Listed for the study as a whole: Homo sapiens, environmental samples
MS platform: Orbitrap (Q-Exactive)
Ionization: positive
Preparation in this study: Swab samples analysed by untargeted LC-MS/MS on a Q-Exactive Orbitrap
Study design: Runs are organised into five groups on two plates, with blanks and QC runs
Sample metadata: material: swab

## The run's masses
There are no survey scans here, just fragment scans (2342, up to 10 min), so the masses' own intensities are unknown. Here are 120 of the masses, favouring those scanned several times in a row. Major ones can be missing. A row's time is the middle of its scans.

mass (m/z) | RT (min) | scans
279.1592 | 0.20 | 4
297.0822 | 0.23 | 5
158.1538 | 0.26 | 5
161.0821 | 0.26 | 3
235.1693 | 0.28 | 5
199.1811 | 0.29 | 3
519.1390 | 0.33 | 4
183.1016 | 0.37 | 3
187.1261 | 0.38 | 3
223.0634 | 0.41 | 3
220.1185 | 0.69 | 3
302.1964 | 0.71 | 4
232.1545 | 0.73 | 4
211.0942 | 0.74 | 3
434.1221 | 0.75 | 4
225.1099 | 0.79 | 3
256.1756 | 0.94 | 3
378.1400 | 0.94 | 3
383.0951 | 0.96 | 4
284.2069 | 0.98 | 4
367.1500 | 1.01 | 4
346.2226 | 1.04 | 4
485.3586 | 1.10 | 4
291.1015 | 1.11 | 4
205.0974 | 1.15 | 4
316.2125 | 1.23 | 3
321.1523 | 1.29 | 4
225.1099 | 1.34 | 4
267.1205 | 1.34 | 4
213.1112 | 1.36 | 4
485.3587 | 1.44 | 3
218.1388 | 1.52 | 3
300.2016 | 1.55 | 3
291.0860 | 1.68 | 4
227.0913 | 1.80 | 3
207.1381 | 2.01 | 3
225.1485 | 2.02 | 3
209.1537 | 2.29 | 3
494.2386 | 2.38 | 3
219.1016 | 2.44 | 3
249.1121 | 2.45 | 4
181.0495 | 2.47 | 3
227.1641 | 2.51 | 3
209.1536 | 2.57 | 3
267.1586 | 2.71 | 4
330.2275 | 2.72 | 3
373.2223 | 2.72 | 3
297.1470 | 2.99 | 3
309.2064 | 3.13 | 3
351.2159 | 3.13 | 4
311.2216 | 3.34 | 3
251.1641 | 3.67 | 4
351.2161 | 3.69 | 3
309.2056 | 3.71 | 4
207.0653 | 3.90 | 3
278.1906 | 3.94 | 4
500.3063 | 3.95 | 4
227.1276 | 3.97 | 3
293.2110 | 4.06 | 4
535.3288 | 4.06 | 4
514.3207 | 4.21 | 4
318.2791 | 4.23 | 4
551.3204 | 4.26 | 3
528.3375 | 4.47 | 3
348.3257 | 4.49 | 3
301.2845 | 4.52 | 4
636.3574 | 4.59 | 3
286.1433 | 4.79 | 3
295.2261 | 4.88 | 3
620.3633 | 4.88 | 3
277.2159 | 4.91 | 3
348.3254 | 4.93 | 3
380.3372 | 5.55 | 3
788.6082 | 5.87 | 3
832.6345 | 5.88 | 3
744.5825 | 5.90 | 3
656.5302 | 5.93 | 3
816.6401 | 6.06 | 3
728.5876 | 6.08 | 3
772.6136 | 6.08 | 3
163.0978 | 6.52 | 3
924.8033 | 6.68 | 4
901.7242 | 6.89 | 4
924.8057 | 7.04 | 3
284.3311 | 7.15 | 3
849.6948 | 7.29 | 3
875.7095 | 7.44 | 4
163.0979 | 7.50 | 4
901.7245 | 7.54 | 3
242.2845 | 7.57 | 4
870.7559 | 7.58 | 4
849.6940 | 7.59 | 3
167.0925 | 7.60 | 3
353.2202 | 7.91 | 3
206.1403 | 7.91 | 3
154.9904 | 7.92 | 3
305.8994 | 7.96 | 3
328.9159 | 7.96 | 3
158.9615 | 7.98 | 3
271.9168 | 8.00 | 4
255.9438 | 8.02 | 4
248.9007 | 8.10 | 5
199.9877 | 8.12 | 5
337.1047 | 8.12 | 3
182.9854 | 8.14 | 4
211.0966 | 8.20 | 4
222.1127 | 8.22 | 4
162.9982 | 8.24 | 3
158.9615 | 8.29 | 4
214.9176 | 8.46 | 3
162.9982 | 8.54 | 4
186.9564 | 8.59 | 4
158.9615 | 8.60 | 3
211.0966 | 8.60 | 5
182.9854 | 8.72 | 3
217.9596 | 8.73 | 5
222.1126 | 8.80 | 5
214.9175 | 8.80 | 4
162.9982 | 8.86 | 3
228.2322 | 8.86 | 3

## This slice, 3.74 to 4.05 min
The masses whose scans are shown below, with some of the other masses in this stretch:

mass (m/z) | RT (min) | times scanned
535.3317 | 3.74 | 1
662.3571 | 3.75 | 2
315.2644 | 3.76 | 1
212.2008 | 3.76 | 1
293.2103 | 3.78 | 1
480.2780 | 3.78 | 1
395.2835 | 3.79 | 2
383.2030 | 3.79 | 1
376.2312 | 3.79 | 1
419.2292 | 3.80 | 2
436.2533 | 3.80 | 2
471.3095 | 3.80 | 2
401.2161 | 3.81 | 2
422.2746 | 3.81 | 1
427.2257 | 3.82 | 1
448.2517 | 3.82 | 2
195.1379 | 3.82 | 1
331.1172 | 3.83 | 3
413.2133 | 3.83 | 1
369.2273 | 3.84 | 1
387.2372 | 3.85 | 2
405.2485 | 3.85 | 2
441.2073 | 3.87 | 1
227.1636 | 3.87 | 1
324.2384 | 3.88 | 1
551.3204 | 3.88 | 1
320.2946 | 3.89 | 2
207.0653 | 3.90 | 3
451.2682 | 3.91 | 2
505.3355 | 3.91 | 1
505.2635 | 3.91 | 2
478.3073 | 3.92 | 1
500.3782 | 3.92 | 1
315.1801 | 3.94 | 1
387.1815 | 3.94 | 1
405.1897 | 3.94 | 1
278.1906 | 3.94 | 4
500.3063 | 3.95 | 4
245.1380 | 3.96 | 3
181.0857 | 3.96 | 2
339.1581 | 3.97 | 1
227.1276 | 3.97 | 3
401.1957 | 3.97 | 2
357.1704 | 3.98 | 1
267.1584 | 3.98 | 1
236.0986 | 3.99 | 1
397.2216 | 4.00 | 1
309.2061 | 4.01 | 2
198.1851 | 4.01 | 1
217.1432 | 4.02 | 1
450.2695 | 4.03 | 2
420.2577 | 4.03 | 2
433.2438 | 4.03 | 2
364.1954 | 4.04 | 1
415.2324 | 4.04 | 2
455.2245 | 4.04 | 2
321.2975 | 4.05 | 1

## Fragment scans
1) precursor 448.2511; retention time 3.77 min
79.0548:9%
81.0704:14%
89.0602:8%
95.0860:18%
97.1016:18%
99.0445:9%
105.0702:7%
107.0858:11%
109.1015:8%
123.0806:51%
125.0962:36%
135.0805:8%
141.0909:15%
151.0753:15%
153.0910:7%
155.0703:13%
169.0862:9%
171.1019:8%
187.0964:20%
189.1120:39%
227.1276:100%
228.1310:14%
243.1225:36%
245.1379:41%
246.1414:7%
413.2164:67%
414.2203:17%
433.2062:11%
Best ion formula, uncertain: C21H38NO9+.
Peak assignments: m/z 413.2164 C21H33O8+ loss of H2O + NH3 | m/z 245.1379 C12H21O5+ | m/z 243.1225 C12H19O5+ | m/z 227.1276 C12H19O4+ | m/z 189.1120 C9H17O4+ | m/z 187.0964 C9H15O4+ | m/z 171.1019 C9H15O3+ | m/z 169.0862 C9H13O3+ | m/z 155.0703 C8H11O3+ | m/z 153.0910 C9H13O2+ | m/z 151.0753 C9H11O2+ | m/z 141.0909 C8H13O2+ | m/z 135.0805 C9H11O+ | m/z 125.0962 C8H13O+ | m/z 123.0806 C8H11O+ | m/z 109.1015 C8H13+ | m/z 107.0858 C8H11+ | m/z 105.0702 C8H9+ | m/z 99.0445 C5H7O2+ | m/z 97.1016 C7H13+ | m/z 95.0860 C7H11+ | m/z 89.0602 C4H9O2+ | m/z 81.0704 C6H9+ | m/z 79.0548 C6H7+

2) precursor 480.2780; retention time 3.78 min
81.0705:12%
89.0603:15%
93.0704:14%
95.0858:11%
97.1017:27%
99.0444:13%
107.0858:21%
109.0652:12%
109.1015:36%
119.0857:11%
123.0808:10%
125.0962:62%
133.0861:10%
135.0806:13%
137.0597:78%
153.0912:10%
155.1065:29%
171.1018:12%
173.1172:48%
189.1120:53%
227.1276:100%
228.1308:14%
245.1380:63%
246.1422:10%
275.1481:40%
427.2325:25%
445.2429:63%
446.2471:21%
Best ion formula, uncertain: C22H42NO10+.
Peak assignments: m/z 445.2429 C22H37O9+ loss of H2O + NH3 | m/z 427.2325 C22H35O8+ loss of 2 H2O + NH3 | m/z 275.1481 C13H23O6+ | m/z 245.1380 C12H21O5+ | m/z 227.1276 C12H19O4+ | m/z 189.1120 C9H17O4+ | m/z 173.1172 C9H17O3+ | m/z 171.1018 C9H15O3+ | m/z 155.1065 C9H15O2+ | m/z 153.0912 C9H13O2+ | m/z 137.0597 C8H9O2+ | m/z 135.0806 C9H11O+ | m/z 125.0962 C8H13O+ | m/z 123.0808 C8H11O+ | m/z 119.0857 C9H11+ | m/z 109.1015 C8H13+ | m/z 109.0652 C7H9O+ | m/z 107.0858 C8H11+ | m/z 99.0444 C5H7O2+ | m/z 97.1017 C7H13+ | m/z 95.0858 C7H11+ | m/z 93.0704 C7H9+ | m/z 89.0603 C4H9O2+ | m/z 81.0705 C6H9+

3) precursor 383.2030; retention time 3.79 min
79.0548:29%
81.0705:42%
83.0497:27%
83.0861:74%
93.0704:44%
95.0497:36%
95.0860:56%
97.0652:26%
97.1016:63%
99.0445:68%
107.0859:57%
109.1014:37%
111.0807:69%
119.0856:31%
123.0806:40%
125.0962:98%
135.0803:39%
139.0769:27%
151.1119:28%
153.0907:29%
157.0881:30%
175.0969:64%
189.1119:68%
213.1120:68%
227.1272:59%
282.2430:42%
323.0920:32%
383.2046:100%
Best ion formula, uncertain: C18H32NaO7+. This ion alone may not settle the call. (p = 0.55).
Peak assignments: m/z 383.2046 C18H32NaO7+ (precursor) | m/z 227.1272 C12H19O4+ loss of C6H13NaO3 | m/z 213.1120 C11H17O4+ loss of C7H15NaO3 | m/z 189.1119 C9H17O4+ loss of C9H15NaO3 | m/z 175.0969 C8H15O4+ | m/z 153.0907 C9H13O2+ | m/z 151.1119 C10H15O+ | m/z 135.0803 C9H11O+ | m/z 125.0962 C8H13O+ | m/z 123.0806 C8H11O+ | m/z 119.0856 C9H11+ | m/z 111.0807 C7H11O+ | m/z 109.1014 C8H13+ | m/z 107.0859 C8H11+ | m/z 99.0445 C5H7O2+ | m/z 97.1016 C7H13+ | m/z 97.0652 C6H9O+ | m/z 95.0860 C7H11+ | m/z 95.0497 C6H7O+ | m/z 93.0704 C7H9+ | m/z 83.0861 C6H11+ | m/z 83.0497 C5H7O+ | m/z 81.0705 C6H9+ | m/z 79.0548 C6H7+

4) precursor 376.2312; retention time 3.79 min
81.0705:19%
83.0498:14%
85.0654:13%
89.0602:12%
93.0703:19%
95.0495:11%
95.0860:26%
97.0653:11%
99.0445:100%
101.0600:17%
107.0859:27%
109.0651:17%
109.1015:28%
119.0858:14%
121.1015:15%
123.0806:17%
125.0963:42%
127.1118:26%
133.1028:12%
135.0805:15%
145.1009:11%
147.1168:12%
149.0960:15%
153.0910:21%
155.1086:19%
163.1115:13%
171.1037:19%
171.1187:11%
Candidate ion formulas, none certain: C16H35NNaO7+ 0.61; C18H34NO7+ 0.31; C22H34NO2S+ 0.08. The first would be C16H35NO7 as [M+Na]+. Assuming C16H35NNaO7+: assigned product ions: 163.1115 C11H15O+, 153.0910 C9H13O2+, 149.0960 C10H13O+, 147.1168 C11H15+, 145.1009 C11H13+, 135.0805 C9H11O+, 127.1118 C8H15O+, 125.0963 C8H13O+, 123.0806 C8H11O+, 121.1015 C9H13+, 119.0858 C9H11+, 109.1015 C8H13+, 109.0651 C7H9O+, 107.0859 C8H11+, 101.0600 C5H9O2+, 99.0445 C5H7O2+, 97.0653 C6H9O+, 95.0860 C7H11+, 95.0495 C6H7O+, 93.0703 C7H9+, 89.0602 C4H9O2+, 85.0654 C5H9O+, 83.0498 C5H7O+, 81.0705 C6H9+. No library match.

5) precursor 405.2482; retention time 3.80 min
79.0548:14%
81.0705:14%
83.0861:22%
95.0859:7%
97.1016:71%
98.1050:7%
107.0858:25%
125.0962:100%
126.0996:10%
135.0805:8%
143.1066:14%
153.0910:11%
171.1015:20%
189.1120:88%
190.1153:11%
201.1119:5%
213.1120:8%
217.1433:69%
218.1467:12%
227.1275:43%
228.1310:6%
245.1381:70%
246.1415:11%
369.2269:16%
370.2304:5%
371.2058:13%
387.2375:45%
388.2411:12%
Best ion formula, uncertain: C20H37O8+.
Peak assignments: m/z 387.2375 C20H35O7+ loss of H2O | m/z 371.2058 C19H31O7+ | m/z 369.2269 C20H33O6+ loss of 2 H2O | m/z 245.1381 C12H21O5+ loss of C8H16O3 | m/z 227.1275 C12H19O4+ loss of C8H18O4 | m/z 217.1433 C11H21O4+ loss of C9H16O4 | m/z 213.1120 C11H17O4+ loss of C9H20O4 | m/z 201.1119 C10H17O4+ | m/z 189.1120 C9H17O4+ | m/z 171.1015 C9H15O3+ | m/z 153.0910 C9H13O2+ | m/z 143.1066 C8H15O2+ | m/z 135.0805 C9H11O+ | m/z 125.0962 C8H13O+ | m/z 107.0858 C8H11+ | m/z 97.1016 C7H13+ | m/z 95.0859 C7H11+ | m/z 83.0861 C6H11+ | m/z 81.0705 C6H9+ | m/z 79.0548 C6H7+

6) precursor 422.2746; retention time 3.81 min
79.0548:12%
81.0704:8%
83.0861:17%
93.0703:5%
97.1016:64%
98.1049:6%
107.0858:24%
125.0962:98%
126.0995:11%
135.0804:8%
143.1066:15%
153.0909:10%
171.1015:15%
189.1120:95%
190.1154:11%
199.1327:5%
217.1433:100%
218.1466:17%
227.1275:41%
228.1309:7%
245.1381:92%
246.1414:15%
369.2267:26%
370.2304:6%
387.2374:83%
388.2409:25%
Best ion formula, uncertain: C20H40NO8+.
Peak assignments: m/z 387.2374 C20H35O7+ loss of H2O + NH3 | m/z 369.2267 C20H33O6+ loss of 2 H2O + NH3 | m/z 245.1381 C12H21O5+ loss of C8H19NO3 | m/z 227.1275 C12H19O4+ | m/z 217.1433 C11H21O4+ | m/z 199.1327 C11H19O3+ | m/z 189.1120 C9H17O4+ | m/z 171.1015 C9H15O3+ | m/z 153.0909 C9H13O2+ | m/z 143.1066 C8H15O2+ | m/z 135.0804 C9H11O+ | m/z 125.0962 C8H13O+ | m/z 107.0858 C8H11+ | m/z 97.1016 C7H13+ | m/z 93.0703 C7H9+ | m/z 83.0861 C6H11+ | m/z 81.0704 C6H9+ | m/z 79.0548 C6H7+

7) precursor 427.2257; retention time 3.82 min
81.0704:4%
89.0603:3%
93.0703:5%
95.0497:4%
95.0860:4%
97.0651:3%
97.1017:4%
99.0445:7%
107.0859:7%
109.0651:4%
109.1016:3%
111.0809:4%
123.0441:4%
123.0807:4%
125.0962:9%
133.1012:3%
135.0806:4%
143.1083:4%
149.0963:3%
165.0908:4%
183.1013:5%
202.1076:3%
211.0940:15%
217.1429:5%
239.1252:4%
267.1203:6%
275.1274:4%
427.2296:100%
By mass alone: 123.0807 C8H11O+, 111.0809 C7H11O+, 109.1016 C8H13+, 109.0651 C7H9O+, 107.0859 C8H11+, 99.0445 C5H7O2+, 97.1017 C7H13+, 97.0651 C6H9O+, 95.0860 C7H11+, 95.0497 C6H7O+, 93.0703 C7H9+, 89.0603 C4H9O2+, 81.0704 C6H9+. Often a marker: 89.0603 (polyethylene glycol unit); isomers are possible. Formula: undetermined. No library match.

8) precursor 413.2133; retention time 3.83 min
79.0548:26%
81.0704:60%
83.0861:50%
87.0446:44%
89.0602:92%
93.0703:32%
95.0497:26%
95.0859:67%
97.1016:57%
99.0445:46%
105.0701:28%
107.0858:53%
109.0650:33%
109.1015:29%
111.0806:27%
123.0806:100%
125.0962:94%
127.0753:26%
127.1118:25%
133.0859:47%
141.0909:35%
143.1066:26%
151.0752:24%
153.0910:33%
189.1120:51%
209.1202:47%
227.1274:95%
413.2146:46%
By mass alone: 123.0806 C8H11O+, 111.0806 C7H11O+, 109.1015 C8H13+, 109.0650 C7H9O+, 107.0858 C8H11+, 105.0701 C8H9+, 99.0445 C5H7O2+, 97.1016 C7H13+, 95.0859 C7H11+, 95.0497 C6H7O+, 93.0703 C7H9+, 89.0602 C4H9O2+, 87.0446 C4H7O2+, 83.0861 C6H11+, 81.0704 C6H9+, 79.0548 C6H7+. Often a marker: 89.0602 (polyethylene glycol unit); isomers are possible. Candidate ion formulas, none certain: C16H33N2O10+ 0.18. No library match.

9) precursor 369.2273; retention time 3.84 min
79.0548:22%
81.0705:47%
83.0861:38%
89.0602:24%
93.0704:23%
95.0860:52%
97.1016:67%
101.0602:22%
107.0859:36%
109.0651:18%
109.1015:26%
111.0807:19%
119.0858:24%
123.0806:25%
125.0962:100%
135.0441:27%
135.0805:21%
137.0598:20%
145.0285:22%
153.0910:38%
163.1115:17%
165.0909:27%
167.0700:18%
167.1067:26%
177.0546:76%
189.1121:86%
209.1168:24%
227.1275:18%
Candidate ion formulas, none certain: C20H33O6+ 0.87. Assuming C20H33O6+: assigned product ions: 227.1275 C12H19O4+, 209.1168 C12H17O3+, 189.1121 C9H17O4+, 177.0546 C10H9O3+, 167.1067 C10H15O2+, 167.0700 C9H11O3+, 165.0909 C10H13O2+, 163.1115 C11H15O+, 153.0910 C9H13O2+, 145.0285 C9H5O2+, 137.0598 C8H9O2+, 135.0805 C9H11O+, 135.0441 C8H7O2+, 125.0962 C8H13O+, 123.0806 C8H11O+, 119.0858 C9H11+, 111.0807 C7H11O+, 109.1015 C8H13+, 109.0651 C7H9O+, 107.0859 C8H11+, 101.0602 C5H9O2+, 97.1016 C7H13+, 95.0860 C7H11+, 93.0704 C7H9+, 89.0602 C4H9O2+, 83.0861 C6H11+, 81.0705 C6H9+, 79.0548 C6H7+. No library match. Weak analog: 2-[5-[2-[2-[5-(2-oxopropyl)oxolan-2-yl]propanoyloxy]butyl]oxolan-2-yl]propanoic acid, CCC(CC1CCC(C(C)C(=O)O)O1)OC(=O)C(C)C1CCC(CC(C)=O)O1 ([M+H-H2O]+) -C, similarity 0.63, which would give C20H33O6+.

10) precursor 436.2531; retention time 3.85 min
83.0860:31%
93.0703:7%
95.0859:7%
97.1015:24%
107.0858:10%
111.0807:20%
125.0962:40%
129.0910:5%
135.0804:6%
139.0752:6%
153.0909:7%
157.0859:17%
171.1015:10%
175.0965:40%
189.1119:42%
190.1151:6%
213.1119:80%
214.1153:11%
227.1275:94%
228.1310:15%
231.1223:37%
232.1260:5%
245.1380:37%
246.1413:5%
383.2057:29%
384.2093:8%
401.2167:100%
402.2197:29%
Best ion formula, uncertain: C20H38NO9+.
Peak assignments: m/z 401.2167 C20H33O8+ loss of H2O + NH3 | m/z 383.2057 C20H31O7+ loss of 2 H2O + NH3 | m/z 245.1380 C12H21O5+ loss of C8H17NO4 | m/z 231.1223 C11H19O5+ | m/z 227.1275 C12H19O4+ | m/z 213.1119 C11H17O4+ | m/z 189.1119 C9H17O4+ | m/z 175.0965 C8H15O4+ | m/z 171.1015 C9H15O3+ | m/z 157.0859 C8H13O3+ | m/z 153.0909 C9H13O2+ | m/z 139.0752 C8H11O2+ | m/z 135.0804 C9H11O+ | m/z 129.0910 C7H13O2+ | m/z 125.0962 C8H13O+ | m/z 111.0807 C7H11O+ | m/z 107.0858 C8H11+ | m/z 97.1015 C7H13+ | m/z 95.0859 C7H11+ | m/z 93.0703 C7H9+ | m/z 83.0860 C6H11+

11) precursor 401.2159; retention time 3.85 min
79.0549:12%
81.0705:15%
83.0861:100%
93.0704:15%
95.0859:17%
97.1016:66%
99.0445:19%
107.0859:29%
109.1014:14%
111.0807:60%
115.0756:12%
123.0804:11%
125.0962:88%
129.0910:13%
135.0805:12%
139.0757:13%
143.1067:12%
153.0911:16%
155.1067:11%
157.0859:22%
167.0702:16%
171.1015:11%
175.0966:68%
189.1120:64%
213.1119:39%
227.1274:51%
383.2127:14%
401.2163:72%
Best ion formula, uncertain: C20H33O8+. Possibly formed in the source. (p = 0.87).
Peak assignments: m/z 401.2163 C20H33O8+ (precursor) | m/z 227.1274 C12H19O4+ loss of C8H14O4 | m/z 213.1119 C11H17O4+ loss of C9H16O4 | m/z 189.1120 C9H17O4+ | m/z 175.0966 C8H15O4+ | m/z 171.1015 C9H15O3+ | m/z 167.0702 C9H11O3+ | m/z 157.0859 C8H13O3+ | m/z 155.1067 C9H15O2+ | m/z 153.0911 C9H13O2+ | m/z 143.1067 C8H15O2+ | m/z 139.0757 C8H11O2+ | m/z 135.0805 C9H11O+ | m/z 129.0910 C7H13O2+ | m/z 125.0962 C8H13O+ | m/z 123.0804 C8H11O+ | m/z 115.0756 C6H11O2+ | m/z 111.0807 C7H11O+ | m/z 109.1014 C8H13+ | m/z 107.0859 C8H11+ | m/z 99.0445 C5H7O2+ | m/z 97.1016 C7H13+ | m/z 95.0859 C7H11+ | m/z 93.0704 C7H9+ | m/z 83.0861 C6H11+ | m/z 81.0705 C6H9+ | m/z 79.0549 C6H7+

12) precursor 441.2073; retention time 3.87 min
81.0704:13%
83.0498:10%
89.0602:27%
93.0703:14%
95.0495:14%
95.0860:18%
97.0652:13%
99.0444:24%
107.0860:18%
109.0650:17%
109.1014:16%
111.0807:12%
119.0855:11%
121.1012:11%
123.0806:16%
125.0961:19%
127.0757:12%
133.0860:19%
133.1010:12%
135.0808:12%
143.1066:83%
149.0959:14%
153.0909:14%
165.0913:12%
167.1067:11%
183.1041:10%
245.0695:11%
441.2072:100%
Candidate ion formulas, none certain: C17H33N2O11+ 0.56. Assuming C17H33N2O11+: fragments: 167.1067 C10H15O2+, 165.0913 C10H13O2+, 153.0909 C9H13O2+, 149.0959 C10H13O+, 143.1066 C8H15O2+, 135.0808 C9H11O+, 127.0757 C7H11O2+, 125.0961 C8H13O+, 123.0806 C8H11O+, 121.1012 C9H13+, 119.0855 C9H11+, 111.0807 C7H11O+, 109.1014 C8H13+, 109.0650 C7H9O+, 107.0860 C8H11+, 99.0444 C5H7O2+, 97.0652 C6H9O+, 95.0860 C7H11+, 95.0495 C6H7O+, 93.0703 C7H9+, 89.0602 C4H9O2+, 83.0498 C5H7O+, 81.0704 C6H9+. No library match.

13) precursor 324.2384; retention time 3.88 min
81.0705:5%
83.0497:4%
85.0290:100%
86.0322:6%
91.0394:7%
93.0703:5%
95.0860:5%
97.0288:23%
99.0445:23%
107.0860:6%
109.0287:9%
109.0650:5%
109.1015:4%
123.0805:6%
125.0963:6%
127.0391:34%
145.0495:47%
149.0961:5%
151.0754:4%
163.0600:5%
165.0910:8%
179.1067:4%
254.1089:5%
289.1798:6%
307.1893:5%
By mass alone: 109.0650 C7H9O+, 109.0287 C6H5O2+, 107.0860 C8H11+, 99.0445 C5H7O2+, 97.0288 C5H5O2+, 95.0860 C7H11+, 91.0394 C3H7O3+, 85.0290 C4H5O2+. Formula: undetermined. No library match.

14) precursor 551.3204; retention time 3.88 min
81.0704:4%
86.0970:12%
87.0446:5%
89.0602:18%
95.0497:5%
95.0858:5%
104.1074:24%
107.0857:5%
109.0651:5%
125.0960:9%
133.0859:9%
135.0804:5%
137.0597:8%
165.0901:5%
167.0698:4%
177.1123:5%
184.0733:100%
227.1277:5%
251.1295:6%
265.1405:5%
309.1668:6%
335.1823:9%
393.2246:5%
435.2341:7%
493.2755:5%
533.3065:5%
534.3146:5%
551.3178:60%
By mass alone: 109.0651 C7H9O+, 107.0857 C8H11+, 104.1074 C5H14NO+, 95.0858 C7H11+, 95.0497 C6H7O+, 89.0602 C4H9O2+, 86.0970 C5H12N+. Often a marker: 104.1074 (choline), 89.0602 (polyethylene glycol unit); isomers are possible. Formula: undetermined. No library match.

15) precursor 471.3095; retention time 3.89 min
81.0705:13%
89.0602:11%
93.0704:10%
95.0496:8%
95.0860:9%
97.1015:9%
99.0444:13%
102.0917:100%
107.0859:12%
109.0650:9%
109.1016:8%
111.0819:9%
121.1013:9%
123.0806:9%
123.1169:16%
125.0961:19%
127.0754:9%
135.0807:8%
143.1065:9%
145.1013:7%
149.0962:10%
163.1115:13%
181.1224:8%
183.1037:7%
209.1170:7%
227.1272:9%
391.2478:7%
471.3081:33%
By mass alone: 145.1013 C11H13+, 135.0807 C9H11O+, 123.1169 C9H15+, 121.1013 C9H13+, 109.1016 C8H13+, 109.0650 C7H9O+, 107.0859 C8H11+, 102.0917 C5H12NO+, 99.0444 C5H7O2+, 97.1015 C7H13+, 95.0860 C7H11+, 95.0496 C6H7O+, 93.0704 C7H9+, 89.0602 C4H9O2+, 81.0705 C6H9+. Formula: undetermined. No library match.

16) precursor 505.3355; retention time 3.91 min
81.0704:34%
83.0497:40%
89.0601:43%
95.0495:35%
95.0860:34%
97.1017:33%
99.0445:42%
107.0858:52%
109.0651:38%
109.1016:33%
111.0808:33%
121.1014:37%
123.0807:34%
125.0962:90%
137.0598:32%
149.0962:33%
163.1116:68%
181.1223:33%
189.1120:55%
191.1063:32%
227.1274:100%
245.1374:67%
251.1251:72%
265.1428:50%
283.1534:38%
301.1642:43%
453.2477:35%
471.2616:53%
By mass alone: 123.0807 C8H11O+, 121.1014 C9H13+, 111.0808 C7H11O+, 109.1016 C8H13+, 109.0651 C7H9O+, 107.0858 C8H11+, 99.0445 C5H7O2+, 97.1017 C7H13+, 95.0860 C7H11+, 95.0495 C6H7O+, 89.0601 C4H9O2+, 83.0497 C5H7O+, 81.0704 C6H9+. Often a marker: 89.0601 (polyethylene glycol unit); isomers are possible. Formula: undetermined. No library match.

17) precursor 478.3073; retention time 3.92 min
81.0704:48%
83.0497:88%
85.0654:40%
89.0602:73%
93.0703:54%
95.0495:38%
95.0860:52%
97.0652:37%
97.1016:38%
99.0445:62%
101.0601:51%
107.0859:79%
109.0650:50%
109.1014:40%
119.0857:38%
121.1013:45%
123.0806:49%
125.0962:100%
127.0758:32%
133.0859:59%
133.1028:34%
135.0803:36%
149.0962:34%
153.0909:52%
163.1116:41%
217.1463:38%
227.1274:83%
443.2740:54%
By mass alone: 127.0758 C7H11O2+, 123.0806 C8H11O+, 121.1013 C9H13+, 119.0857 C9H11+, 109.1014 C8H13+, 109.0650 C7H9O+, 107.0859 C8H11+, 101.0601 C5H9O2+, 99.0445 C5H7O2+, 97.1016 C7H13+, 97.0652 C6H9O+, 95.0860 C7H11+, 95.0495 C6H7O+, 93.0703 C7H9+, 89.0602 C4H9O2+, 85.0654 C5H9O+, 83.0497 C5H7O+, 81.0704 C6H9+. Often a marker: 89.0602 (polyethylene glycol unit); isomers are possible. Formula: undetermined. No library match.

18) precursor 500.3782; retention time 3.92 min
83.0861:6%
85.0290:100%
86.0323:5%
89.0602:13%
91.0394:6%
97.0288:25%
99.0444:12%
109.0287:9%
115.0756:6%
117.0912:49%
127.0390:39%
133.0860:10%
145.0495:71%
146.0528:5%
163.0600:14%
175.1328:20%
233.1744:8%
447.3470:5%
Tentatively PPG (8), CC(O)COC(C)COC(C)COC(C)COC(C)COC(C)COC(C)COC(C)CO or a related isomer (C24H50O9, [M+NH4]+). (p = 0.55).
Peak assignments: m/z 233.1744 C12H25O4+ | m/z 175.1328 C9H19O3+ | m/z 163.0600 C6H11O5+ | m/z 145.0495 C6H9O4+ | m/z 127.0390 C6H7O3+ | m/z 117.0912 C6H13O2+ | m/z 115.0756 C6H11O2+ | m/z 109.0287 C6H5O2+ | m/z 99.0444 C5H7O2+ | m/z 97.0288 C5H5O2+ | m/z 91.0394 C3H7O3+ | m/z 89.0602 C4H9O2+ | m/z 85.0290 C4H5O2+ | m/z 83.0861 C6H11+
Chance of each structure for C24H50O9 [M+NH4]+: PPG (8), CC(O)COC(C)COC(C)COC(C)COC(C)COC(C)COC(C)COC(C)CO, p=0.18 | OCCCOCCCOCCCOCCCOCCCOCCCOCCCOCCCO, p=0.04 | not listed, p=0.78

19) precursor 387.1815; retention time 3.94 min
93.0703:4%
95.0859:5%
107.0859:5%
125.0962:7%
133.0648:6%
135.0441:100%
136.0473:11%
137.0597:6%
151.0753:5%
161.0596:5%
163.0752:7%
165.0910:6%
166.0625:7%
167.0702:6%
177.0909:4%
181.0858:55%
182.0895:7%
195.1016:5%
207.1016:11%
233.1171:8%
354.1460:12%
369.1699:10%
Ion C22H27O6+, likely [M+H]+ of C22H26O6; structure open. (p = 0.74).
Peak assignments: m/z 369.1699 C22H25O5+ loss of H2O | m/z 354.1460 C21H22O5+• | m/z 233.1171 C14H17O3+ loss of C8H10O3 | m/z 207.1016 C12H15O3+ loss of C10H12O3 | m/z 195.1016 C11H15O3+ loss of C11H12O3 | m/z 181.0858 C10H13O3+ | m/z 177.0909 C11H13O2+ | m/z 167.0702 C9H11O3+ | m/z 165.0910 C10H13O2+ | m/z 163.0752 C10H11O2+ | m/z 161.0596 C10H9O2+ | m/z 151.0753 C9H11O2+ | m/z 137.0597 C8H9O2+ | m/z 135.0441 C8H7O2+ | m/z 133.0648 C9H9O+ | m/z 125.0962 C8H13O+ | m/z 107.0859 C8H11+ | m/z 95.0859 C7H11+ | m/z 93.0703 C7H9+
Chance of each structure: Burseran, COc1cc(CC2COCC2Cc2ccc3c(c2)OCO3)cc(OC)c1OC as [M+H]+, p=0.20 | dihydroclusin, COc1cc(CC(CO)C(CO)Cc2ccc3c(c2)OCO3)cc(OC)c1OC as [M+H-H2O]+, p=0.18 | not listed, p=0.62

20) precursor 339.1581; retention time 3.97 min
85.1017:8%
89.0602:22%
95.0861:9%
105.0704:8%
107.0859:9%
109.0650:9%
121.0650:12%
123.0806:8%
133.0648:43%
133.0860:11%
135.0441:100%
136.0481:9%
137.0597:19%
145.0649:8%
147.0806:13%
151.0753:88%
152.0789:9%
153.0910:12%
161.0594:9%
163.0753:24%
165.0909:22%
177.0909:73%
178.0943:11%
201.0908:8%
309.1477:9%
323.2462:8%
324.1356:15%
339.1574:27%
Ion formula C21H23O4+; adduct and structure open. (p = 0.99).
Peak assignments: m/z 339.1574 C21H23O4+ (precursor) | m/z 324.1356 C20H20O4+• | m/z 309.1477 C20H21O3+ loss of CH2O | m/z 201.0908 C13H13O2+ loss of C8H10O2 | m/z 177.0909 C11H13O2+ loss of C10H10O2 | m/z 165.0909 C10H13O2+ loss of C11H10O2 | m/z 163.0753 C10H11O2+ loss of C11H12O2 | m/z 161.0594 C10H9O2+ loss of C11H14O2 | m/z 153.0910 C9H13O2+ loss of C12H10O2 | m/z 151.0753 C9H11O2+ loss of C12H12O2 | m/z 147.0806 C10H11O+ loss of C11H12O3 | m/z 145.0649 C10H9O+ loss of C11H14O3 | m/z 137.0597 C8H9O2+ | m/z 135.0441 C8H7O2+ | m/z 133.0648 C9H9O+ | m/z 123.0806 C8H11O+ | m/z 121.0650 C8H9O+ | m/z 109.0650 C7H9O+ | m/z 107.0859 C8H11+ | m/z 105.0704 C8H9+ | m/z 95.0861 C7H11+ | m/z 85.1017 C6H13+

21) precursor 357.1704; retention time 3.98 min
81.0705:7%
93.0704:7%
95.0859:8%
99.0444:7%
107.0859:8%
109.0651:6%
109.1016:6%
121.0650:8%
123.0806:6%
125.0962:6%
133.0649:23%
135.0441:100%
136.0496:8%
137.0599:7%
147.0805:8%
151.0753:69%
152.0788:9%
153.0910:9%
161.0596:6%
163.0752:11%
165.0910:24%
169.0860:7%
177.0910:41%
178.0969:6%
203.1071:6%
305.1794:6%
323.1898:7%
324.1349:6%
Ion C21H25O5+, likely [M+H]+ of C21H24O5; structure open. (p = 0.84).
Peak assignments: m/z 203.1071 C13H15O2+ loss of C8H10O3 | m/z 177.0910 C11H13O2+ loss of C10H12O3 | m/z 169.0860 C9H13O3+ loss of C12H12O2 | m/z 165.0910 C10H13O2+ loss of C11H12O3 | m/z 163.0752 C10H11O2+ loss of C11H14O3 | m/z 161.0596 C10H9O2+ loss of C11H16O3 | m/z 153.0910 C9H13O2+ | m/z 151.0753 C9H11O2+ | m/z 147.0805 C10H11O+ | m/z 137.0599 C8H9O2+ | m/z 135.0441 C8H7O2+ | m/z 133.0649 C9H9O+ | m/z 125.0962 C8H13O+ | m/z 123.0806 C8H11O+ | m/z 121.0650 C8H9O+ | m/z 109.1016 C8H13+ | m/z 109.0651 C7H9O+ | m/z 107.0859 C8H11+ | m/z 99.0444 C5H7O2+ | m/z 95.0859 C7H11+ | m/z 93.0704 C7H9+ | m/z 81.0705 C6H9+

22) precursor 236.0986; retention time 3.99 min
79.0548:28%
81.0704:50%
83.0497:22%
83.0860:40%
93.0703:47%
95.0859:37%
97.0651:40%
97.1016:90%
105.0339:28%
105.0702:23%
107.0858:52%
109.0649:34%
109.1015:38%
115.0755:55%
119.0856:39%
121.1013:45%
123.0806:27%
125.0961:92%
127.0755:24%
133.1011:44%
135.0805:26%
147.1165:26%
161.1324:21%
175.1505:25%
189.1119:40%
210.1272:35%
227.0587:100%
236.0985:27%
Formula: undetermined. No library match.

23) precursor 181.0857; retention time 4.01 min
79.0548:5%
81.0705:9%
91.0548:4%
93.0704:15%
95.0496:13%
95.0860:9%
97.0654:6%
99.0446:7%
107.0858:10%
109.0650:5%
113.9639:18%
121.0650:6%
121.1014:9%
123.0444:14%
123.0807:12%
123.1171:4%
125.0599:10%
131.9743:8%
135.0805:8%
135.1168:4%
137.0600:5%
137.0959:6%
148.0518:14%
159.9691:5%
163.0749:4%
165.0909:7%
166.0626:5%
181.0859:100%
Ion C10H13O3+, likely [M+H]+ of C10H12O3; structure open. (p = 0.70).
Peak assignments: m/z 181.0859 C10H13O3+ (precursor) | m/z 166.0626 C9H10O3+• | m/z 163.0749 C10H11O2+ loss of H2O | m/z 148.0518 C9H8O2+• | m/z 137.0959 C9H13O+ loss of CO2 | m/z 137.0600 C8H9O2+ loss of C2H4O | m/z 135.0805 C9H11O+ loss of CH2O2 | m/z 125.0599 C7H9O2+ loss of C3H4O | m/z 123.0807 C8H11O+ loss of C2H2O2 | m/z 123.0444 C7H7O2+ loss of C3H6O | m/z 121.0650 C8H9O+ loss of C2H4O2 | m/z 109.0650 C7H9O+ loss of C3H4O2 | m/z 107.0858 C8H11+ loss of C2H2O3 | m/z 99.0446 C5H7O2+ loss of C5H6O | m/z 97.0654 C6H9O+ loss of C4H4O2 | m/z 95.0860 C7H11+ loss of C3H2O3 | m/z 95.0496 C6H7O+ loss of C4H6O2 | m/z 93.0704 C7H9+ loss of C3H4O3 | m/z 91.0548 C7H7+ loss of C3H6O3 | m/z 81.0705 C6H9+ loss of C4H4O3 | m/z 79.0548 C6H7+ loss of C4H6O3
Chance of each structure for C10H12O3 [M+H]+: Anisyl acetate, COc1ccc(COC(C)=O)cc1, p=0.26 | Coniferyl alcohol, COc1cc(C=CCO)ccc1O, p=0.03 | not listed, p=0.71

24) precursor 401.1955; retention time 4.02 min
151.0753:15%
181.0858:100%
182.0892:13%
Ion C23H29O6+, likely [M+H]+ of C23H28O6; structure open. (p = 0.75).
Peak assignments: m/z 181.0858 C10H13O3+ | m/z 151.0753 C9H11O2+

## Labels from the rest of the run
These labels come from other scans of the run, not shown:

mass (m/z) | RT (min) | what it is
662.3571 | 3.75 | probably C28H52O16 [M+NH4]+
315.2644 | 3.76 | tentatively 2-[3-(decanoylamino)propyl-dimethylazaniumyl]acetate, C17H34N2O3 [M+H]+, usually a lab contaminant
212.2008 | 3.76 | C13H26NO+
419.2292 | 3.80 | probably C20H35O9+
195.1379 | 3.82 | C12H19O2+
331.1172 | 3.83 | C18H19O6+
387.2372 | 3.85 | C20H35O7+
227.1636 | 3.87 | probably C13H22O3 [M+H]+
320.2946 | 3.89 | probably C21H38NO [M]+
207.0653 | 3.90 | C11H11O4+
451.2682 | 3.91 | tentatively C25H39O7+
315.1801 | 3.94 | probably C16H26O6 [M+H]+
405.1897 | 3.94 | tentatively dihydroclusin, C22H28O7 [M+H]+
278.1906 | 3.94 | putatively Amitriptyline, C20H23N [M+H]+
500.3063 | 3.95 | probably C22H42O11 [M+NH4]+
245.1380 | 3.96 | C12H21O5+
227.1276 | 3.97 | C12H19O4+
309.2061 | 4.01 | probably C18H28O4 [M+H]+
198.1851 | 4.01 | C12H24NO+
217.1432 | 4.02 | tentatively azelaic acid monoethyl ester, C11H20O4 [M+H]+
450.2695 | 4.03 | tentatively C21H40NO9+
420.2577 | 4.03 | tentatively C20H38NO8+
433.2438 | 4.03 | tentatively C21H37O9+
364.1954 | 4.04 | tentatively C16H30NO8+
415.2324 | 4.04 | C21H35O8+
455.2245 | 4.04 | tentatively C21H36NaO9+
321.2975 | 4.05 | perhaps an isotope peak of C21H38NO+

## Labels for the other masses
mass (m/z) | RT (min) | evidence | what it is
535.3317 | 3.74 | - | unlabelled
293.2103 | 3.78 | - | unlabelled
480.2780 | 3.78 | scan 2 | tentatively C22H42NO10+
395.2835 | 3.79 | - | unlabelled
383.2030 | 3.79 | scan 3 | tentatively C18H32NaO7+
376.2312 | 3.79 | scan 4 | unlabelled
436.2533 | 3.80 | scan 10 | tentatively C20H38NO9+
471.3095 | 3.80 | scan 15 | unlabelled
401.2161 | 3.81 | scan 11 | tentatively C20H33O8+
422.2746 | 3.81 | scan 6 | tentatively C20H40NO8+
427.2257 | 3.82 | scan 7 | unlabelled
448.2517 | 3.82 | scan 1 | tentatively C21H38NO9+
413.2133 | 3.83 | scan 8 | unlabelled
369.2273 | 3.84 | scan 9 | unlabelled
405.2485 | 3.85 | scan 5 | tentatively C20H37O8+
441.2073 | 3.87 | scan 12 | unlabelled
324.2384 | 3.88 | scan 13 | unlabelled
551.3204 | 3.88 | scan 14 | unlabelled
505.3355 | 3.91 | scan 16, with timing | probably [M+Na]+ of the molecule that gives 500.3782 (tentatively PPG (8) or an isomer), usually a lab contaminant
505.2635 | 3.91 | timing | probably [M+Na]+ of the molecule that gives 500.3063 (C22H42O11)
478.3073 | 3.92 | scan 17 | unlabelled
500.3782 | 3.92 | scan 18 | tentatively PPG (8) or an isomer, C24H50O9 [M+NH4]+, usually a lab contaminant
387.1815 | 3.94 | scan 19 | probably C22H26O6 [M+H]+
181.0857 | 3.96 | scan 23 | probably C10H12O3 [M+H]+
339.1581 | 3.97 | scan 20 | C21H23O4+
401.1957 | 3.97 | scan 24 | probably C23H28O6 [M+H]+
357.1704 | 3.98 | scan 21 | probably C21H24O5 [M+H]+
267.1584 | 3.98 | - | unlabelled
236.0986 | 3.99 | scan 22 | unlabelled
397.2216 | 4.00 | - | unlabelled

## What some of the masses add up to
- At 3.92 min, 2 masses probably come from one molecule, tentatively PPG (8) or an isomer (C24H50O9), usually a lab contaminant: 500.3782 [M+NH4]+ and 505.3355 [M+Na]+.
- At 3.95 min, 2 masses probably come from one molecule, C22H42O11: 500.3063 [M+NH4]+ and 505.2635 [M+Na]+.